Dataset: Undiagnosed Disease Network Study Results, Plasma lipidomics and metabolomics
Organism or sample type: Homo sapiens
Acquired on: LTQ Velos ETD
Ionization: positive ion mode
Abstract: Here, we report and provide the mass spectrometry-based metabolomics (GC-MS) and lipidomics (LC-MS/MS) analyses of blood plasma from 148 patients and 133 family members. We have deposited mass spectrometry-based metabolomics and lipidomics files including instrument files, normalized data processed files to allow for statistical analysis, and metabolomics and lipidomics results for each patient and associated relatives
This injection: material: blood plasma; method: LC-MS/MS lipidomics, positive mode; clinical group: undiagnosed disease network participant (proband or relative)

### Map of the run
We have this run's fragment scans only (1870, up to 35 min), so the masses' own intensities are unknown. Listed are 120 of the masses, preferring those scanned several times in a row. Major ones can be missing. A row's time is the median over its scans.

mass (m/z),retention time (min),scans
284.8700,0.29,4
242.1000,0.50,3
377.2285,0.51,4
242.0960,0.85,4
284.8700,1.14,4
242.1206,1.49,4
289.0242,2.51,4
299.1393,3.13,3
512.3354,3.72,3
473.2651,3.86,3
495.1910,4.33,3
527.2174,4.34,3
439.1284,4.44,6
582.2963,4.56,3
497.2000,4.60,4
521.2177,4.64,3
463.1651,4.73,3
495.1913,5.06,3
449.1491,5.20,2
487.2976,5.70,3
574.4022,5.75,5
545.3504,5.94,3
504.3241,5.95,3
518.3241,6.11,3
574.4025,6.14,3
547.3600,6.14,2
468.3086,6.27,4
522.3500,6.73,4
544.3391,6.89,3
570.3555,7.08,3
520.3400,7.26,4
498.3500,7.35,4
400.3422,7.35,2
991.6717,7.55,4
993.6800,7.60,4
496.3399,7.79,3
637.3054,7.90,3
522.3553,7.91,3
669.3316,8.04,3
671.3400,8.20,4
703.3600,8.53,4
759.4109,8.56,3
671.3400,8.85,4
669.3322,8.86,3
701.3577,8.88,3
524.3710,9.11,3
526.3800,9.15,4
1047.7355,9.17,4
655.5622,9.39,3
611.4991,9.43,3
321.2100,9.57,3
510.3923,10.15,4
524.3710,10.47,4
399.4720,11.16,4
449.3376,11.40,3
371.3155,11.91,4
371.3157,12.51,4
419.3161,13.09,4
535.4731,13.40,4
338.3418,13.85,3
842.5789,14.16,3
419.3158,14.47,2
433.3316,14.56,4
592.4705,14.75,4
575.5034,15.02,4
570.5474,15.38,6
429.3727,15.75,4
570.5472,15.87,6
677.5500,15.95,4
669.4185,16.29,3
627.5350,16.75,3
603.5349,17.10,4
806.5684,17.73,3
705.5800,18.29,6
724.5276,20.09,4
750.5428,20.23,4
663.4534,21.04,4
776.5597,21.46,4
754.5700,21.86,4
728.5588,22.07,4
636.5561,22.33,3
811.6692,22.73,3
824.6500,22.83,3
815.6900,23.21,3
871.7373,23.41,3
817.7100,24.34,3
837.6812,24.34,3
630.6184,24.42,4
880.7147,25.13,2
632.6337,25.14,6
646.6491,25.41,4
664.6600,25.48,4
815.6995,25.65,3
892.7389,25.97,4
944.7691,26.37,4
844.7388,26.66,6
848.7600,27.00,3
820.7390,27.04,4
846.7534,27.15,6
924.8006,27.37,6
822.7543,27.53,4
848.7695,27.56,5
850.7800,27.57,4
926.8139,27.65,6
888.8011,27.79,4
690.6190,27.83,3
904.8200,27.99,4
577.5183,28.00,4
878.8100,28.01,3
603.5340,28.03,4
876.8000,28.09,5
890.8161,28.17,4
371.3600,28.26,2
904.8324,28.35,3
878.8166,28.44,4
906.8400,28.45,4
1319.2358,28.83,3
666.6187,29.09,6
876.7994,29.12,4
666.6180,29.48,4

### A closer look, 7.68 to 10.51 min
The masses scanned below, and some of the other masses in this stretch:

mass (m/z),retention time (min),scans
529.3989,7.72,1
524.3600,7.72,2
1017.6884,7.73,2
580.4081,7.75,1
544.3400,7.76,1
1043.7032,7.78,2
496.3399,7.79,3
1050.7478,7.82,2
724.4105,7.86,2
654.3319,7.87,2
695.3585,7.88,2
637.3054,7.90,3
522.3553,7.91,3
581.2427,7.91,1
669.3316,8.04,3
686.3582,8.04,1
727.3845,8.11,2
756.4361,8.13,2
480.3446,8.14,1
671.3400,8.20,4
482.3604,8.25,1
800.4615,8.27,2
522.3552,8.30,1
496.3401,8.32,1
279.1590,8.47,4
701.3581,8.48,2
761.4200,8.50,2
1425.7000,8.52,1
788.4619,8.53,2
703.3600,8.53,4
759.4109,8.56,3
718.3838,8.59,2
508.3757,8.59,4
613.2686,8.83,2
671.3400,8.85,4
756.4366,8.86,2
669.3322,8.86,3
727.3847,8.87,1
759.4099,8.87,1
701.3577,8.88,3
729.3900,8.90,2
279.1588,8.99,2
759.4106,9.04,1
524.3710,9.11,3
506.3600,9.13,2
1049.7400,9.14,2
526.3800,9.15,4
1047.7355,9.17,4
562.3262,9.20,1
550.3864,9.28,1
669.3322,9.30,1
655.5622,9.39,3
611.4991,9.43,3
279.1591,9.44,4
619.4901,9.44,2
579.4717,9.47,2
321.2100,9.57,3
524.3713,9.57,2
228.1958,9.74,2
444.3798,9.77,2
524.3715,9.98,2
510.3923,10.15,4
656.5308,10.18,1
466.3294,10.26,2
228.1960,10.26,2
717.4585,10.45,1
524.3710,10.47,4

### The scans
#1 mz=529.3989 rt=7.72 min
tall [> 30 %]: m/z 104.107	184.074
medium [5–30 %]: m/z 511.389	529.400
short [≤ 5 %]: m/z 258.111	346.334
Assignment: Mass differences fit H2O to 511.389. Ranked ion formulas (unconfirmed): C32H53N2O4+ 0.79. The first would be C32H52N2O4 as [M+H]+. Under C32H53N2O4+: fragment formulas: 511.389 C32H51N2O3+, 104.107 C5H14NO+.

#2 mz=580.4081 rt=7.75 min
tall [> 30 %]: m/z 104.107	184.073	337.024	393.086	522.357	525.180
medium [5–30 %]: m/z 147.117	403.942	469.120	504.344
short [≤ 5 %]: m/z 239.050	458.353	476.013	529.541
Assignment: Ion formula probably C28H59N3O7P+. A better scan would help confirm this. Much of the strong signal is not assigned to this ion.

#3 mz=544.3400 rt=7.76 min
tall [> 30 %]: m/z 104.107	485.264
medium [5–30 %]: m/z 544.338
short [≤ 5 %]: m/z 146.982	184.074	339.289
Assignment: Ion formula probably C28H51NO7P+.

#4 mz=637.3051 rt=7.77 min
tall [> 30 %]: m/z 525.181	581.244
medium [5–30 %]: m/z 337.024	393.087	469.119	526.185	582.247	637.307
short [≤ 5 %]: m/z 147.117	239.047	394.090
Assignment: Ion formula probably C33H51O8P2+.
Peaks:
- 337.024 C11H15O8P2+
- 393.087 C15H23O8P2+
- 469.119 C21H27O8P2+
- 525.181 C25H35O8P2+
- 581.244 C29H43O8P2+
- 637.307 precursor
Candidates for C33H50O8P2 [M+H]+, with the chance of each:
- CC(C)(C)c1ccc(OP2(=O)OCC3(CO2)COP(=O)(Oc2ccc(C(C)(C)C)cc2C(C)(C)C)OC3)c(C(C)(C)C)c1: 47%
- none of these: 53%

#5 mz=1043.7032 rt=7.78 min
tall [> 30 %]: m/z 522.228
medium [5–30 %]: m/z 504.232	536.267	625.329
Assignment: Ion formula probably C52H105N2O14P2+. Much of the strong signal is not assigned to this ion.

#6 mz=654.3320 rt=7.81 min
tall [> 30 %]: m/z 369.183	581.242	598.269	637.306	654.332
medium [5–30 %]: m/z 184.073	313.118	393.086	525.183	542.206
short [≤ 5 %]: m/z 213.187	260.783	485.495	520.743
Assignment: Ion formula probably C33H54NO8P2+. A better scan would help confirm this.
Peaks:
- 184.073 C5H15NO4P+
- 369.183 C19H30O5P+
- 393.086 C15H23O8P2+
- 542.206 C25H38NO8P2+
- 581.242 C29H43O8P2+
- 598.269 C29H46NO8P2+
- 637.306 C33H51O8P2+
- 654.332 precursor

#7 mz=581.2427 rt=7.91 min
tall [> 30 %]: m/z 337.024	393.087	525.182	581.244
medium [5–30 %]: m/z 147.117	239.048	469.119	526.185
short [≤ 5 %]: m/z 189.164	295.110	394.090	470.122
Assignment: Mass differences fit C4H8 to 525.182. Fragments with one fitting formula: 147.117 C11H15+.

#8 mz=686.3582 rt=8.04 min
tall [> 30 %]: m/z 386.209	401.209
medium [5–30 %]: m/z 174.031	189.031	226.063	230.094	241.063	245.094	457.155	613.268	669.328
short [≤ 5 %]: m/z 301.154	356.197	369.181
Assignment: No confident match or formula.

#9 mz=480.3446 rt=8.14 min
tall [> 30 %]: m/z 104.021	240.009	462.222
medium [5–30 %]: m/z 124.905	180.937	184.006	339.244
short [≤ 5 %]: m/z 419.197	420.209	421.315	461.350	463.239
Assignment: Ion formula probably C24H51NO6P+. A better scan would help confirm this. Much of the strong signal is not assigned to this ion.

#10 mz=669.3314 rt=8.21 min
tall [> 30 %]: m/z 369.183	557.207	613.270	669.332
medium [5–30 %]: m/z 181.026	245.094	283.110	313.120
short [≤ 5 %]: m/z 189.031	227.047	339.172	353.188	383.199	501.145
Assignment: Mass differences fit C4H8 to 613.270. Ranked ion formulas (unconfirmed): C34H55O9P2+ 0.20.

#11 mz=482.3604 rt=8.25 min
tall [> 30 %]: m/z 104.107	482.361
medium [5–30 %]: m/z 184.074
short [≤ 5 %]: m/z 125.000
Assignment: Likely the lipid LPC O-16:0 (C24H52NO6P, [M+H]+).
Peaks:
- 104.107 C5H14NO+
- 125.000 C2H6O4P+
- 184.074 C5H15NO4P+
- 482.361 precursor

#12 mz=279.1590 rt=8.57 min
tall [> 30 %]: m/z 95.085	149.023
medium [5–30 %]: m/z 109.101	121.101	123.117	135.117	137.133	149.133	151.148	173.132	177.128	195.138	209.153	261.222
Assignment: C16H23O4+; most likely C16H22O4 as [M+H]+. No structure assigned. Likely class: Benzene and substituted derivatives.
Peaks:
- 95.085 C7H11+
- 109.101 C8H13+
- 121.101 C9H13+
- 123.117 C9H15+
- 135.117 C10H15+
- 137.133 C10H17+
- 149.023 C8H5O3+
- 149.133 C11H17+
- 151.148 C11H19+
- 173.132 C13H17+
- 177.128 C12H17O+
- 195.138 C12H19O2+
- 209.153 C13H21O2+

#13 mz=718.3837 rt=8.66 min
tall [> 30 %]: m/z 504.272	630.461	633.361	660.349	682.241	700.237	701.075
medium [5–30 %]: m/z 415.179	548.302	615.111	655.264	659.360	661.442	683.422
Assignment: Ion formula probably C35H62NO10P2+. Another ion of the same compound would help confirm this.

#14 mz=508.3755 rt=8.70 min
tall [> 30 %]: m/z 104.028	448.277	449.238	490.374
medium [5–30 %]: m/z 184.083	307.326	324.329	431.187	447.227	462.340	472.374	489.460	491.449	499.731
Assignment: Ion formula probably C26H55NO6P+.

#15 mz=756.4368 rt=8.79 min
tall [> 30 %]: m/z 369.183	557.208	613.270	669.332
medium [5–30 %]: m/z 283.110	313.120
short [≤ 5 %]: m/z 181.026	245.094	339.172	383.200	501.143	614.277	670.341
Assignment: Ranked ion formulas (unconfirmed): C39H68NO9P2+ 0.30.

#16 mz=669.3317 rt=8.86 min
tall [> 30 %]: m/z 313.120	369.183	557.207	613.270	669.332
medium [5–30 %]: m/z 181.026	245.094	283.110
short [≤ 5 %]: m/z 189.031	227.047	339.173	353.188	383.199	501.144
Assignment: Mass differences fit C4H8 to 613.270. Ranked ion formulas (unconfirmed): C34H55O9P2+ 0.19.

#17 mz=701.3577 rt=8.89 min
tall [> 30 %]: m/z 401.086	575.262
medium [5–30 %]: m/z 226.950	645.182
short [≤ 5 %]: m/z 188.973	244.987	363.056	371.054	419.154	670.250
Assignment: Ion formula probably C35H59O10P2+. A better scan would help confirm this. Much of the strong signal is not assigned to this ion.

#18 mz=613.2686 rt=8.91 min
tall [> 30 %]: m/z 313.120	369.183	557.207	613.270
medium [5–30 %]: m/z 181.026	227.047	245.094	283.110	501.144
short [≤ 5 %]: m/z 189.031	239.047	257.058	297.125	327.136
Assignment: Mass differences fit C4H8 to 557.207. Ranked ion formulas (unconfirmed): C30H47O9P2+ 0.25.

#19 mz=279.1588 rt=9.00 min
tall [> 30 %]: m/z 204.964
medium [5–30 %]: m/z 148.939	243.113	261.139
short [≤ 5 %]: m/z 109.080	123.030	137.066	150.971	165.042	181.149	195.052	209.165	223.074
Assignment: The ion is C16H23O4+. A better scan would help confirm this. Much of the strong signal is not assigned to this ion.

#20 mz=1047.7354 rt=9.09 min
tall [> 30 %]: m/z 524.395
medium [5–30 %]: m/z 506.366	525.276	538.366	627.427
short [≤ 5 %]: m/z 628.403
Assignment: The ion is C52H109N2O14P2+. A better scan would help confirm this. Much of the strong signal is not assigned to this ion.

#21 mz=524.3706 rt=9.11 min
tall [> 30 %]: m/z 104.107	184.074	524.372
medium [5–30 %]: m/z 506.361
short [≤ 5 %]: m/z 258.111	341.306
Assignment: [M+H]+ of LPC 18:0, C26H54NO7P (rule-based lipid annotation).
Peaks:
- 104.107 C5H14NO+
- 184.074 C5H15NO4P+
- 506.361 C26H53NO6P+
- 524.372 precursor

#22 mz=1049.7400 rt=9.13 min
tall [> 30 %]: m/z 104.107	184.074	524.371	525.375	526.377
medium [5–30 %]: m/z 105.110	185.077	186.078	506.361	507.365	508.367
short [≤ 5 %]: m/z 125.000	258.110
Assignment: Ion formula probably C52H109N2O14P2+. The selected precursor is its M+2 isotope peak.

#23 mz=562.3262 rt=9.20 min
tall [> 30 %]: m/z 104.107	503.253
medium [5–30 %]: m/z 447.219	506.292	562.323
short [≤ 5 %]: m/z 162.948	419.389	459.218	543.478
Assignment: Comes out with scan 21, and together they fit one molecule, C26H54NO7P, as [M+H]+ there and [M+K]+ here. Tentatively the lipid LPC 18:0 (C26H54NO7P, [M+K]+).
Peaks:
- 104.107 C5H14NO+
- 503.253 C23H45KO7P+
- 562.323 precursor

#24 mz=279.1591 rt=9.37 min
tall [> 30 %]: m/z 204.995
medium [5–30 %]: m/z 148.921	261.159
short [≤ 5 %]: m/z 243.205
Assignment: The ion is C16H23O4+. A better scan would help confirm this. Much of the strong signal is not assigned to this ion.

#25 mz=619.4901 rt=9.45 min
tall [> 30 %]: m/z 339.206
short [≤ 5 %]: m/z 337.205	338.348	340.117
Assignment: Ion formula probably C36H68NaO6+. A better scan would help confirm this.

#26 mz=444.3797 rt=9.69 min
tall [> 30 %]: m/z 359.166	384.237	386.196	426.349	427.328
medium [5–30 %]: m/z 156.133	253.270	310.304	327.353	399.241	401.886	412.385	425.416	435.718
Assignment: Ion formula probably C24H50N3O4+. A better scan would help confirm this. Much of the strong signal is not assigned to this ion.

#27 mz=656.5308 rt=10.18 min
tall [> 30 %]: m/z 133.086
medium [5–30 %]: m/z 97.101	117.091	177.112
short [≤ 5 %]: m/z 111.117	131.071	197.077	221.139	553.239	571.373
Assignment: [M+NH4]+ of C34H70O10; a weak lead is CCCCCCCCCCCCCCCCOCCOCCOCCOCCOCCOCCOCCOCCOCCO or something close to it.
Peaks:
- 97.101 C7H13+
- 117.091 C6H13O2+

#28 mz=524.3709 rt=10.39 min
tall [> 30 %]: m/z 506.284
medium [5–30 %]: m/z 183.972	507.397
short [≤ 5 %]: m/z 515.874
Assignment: The ion is C26H55NO7P+. Much of the strong signal is not assigned to this ion.

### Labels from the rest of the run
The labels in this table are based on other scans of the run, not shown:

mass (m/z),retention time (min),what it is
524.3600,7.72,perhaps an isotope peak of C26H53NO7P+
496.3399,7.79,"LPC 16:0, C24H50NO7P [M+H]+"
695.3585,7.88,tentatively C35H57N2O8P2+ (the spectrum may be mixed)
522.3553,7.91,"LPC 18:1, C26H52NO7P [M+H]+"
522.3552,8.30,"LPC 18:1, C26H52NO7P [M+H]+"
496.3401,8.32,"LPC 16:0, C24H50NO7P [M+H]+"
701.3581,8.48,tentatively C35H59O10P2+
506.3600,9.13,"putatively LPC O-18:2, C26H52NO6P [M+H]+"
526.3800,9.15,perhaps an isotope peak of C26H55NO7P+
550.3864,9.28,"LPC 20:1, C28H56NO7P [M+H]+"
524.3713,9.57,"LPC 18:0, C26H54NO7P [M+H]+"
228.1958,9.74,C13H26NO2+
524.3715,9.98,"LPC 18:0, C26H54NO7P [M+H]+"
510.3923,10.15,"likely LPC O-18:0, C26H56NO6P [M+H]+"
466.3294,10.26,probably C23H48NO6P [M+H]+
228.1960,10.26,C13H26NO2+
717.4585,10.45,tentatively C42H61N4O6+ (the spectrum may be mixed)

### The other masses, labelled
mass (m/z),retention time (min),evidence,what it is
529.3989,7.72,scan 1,unknown
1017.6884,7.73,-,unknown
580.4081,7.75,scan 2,tentatively C28H59N3O7P+ (the spectrum may be mixed)
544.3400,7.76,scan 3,tentatively C28H51NO7P+
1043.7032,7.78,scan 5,tentatively C52H105N2O14P2+ (the spectrum may be mixed)
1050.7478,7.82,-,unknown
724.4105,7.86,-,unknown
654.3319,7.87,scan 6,tentatively C33H54NO8P2+
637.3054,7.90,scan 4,tentatively C33H51O8P2+
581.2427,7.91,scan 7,unknown
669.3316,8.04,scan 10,unknown
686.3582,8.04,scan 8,unknown
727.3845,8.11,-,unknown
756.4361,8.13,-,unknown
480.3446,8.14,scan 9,tentatively C24H51NO6P+ (the spectrum may be mixed)
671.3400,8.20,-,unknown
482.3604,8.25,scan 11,"likely LPC O-16:0, C24H52NO6P [M+H]+"
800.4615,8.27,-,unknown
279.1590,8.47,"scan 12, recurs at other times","probably C16H22O4 [M+H]+ (perhaps background, or a peak's tail)"
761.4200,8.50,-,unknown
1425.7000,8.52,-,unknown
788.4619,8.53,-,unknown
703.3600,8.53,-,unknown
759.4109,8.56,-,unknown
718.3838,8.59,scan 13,tentatively C35H62NO10P2+
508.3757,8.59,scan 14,tentatively C26H55NO6P+
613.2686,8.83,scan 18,unknown
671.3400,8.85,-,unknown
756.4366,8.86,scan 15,unknown
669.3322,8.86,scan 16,unknown
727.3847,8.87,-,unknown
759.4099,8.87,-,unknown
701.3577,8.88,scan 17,tentatively C35H59O10P2+ (the spectrum may be mixed)
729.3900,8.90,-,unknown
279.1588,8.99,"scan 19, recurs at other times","probably C16H23O4+ (the spectrum may be mixed) (perhaps background, or a peak's tail)"
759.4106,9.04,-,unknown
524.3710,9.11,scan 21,"LPC 18:0, C26H54NO7P [M+H]+"
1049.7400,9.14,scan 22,perhaps an isotope peak of C52H109N2O14P2+
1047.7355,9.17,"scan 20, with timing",probably [2M+H]+ of the molecule that gives 524.3710 (LPC 18:0)
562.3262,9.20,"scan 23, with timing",probably [M+K]+ of the molecule that gives 524.3710 (LPC 18:0)
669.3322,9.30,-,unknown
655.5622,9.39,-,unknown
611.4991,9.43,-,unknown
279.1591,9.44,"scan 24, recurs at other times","probably C16H23O4+ (the spectrum may be mixed) (perhaps background, or a peak's tail)"
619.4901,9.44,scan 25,tentatively C36H68NaO6+
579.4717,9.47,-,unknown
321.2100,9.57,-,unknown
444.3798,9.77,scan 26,tentatively C24H50N3O4+ (the spectrum may be mixed)
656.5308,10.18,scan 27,"tentatively CCCCCCCCCCCCCCCCOCCOCCOCCOCCOCCOCCOCCOCCOCCO or an isomer, C34H70O10 [M+NH4]+, usually a lab contaminant"
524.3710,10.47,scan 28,probably C26H55NO7P+ (the spectrum may be mixed)

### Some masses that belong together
- At 9.11 min, 3 masses probably come from one molecule, LPC 18:0 (C26H54NO7P): 524.3710 [M+H]+, 562.3262 [M+K]+ and 1047.7355 [2M+H]+.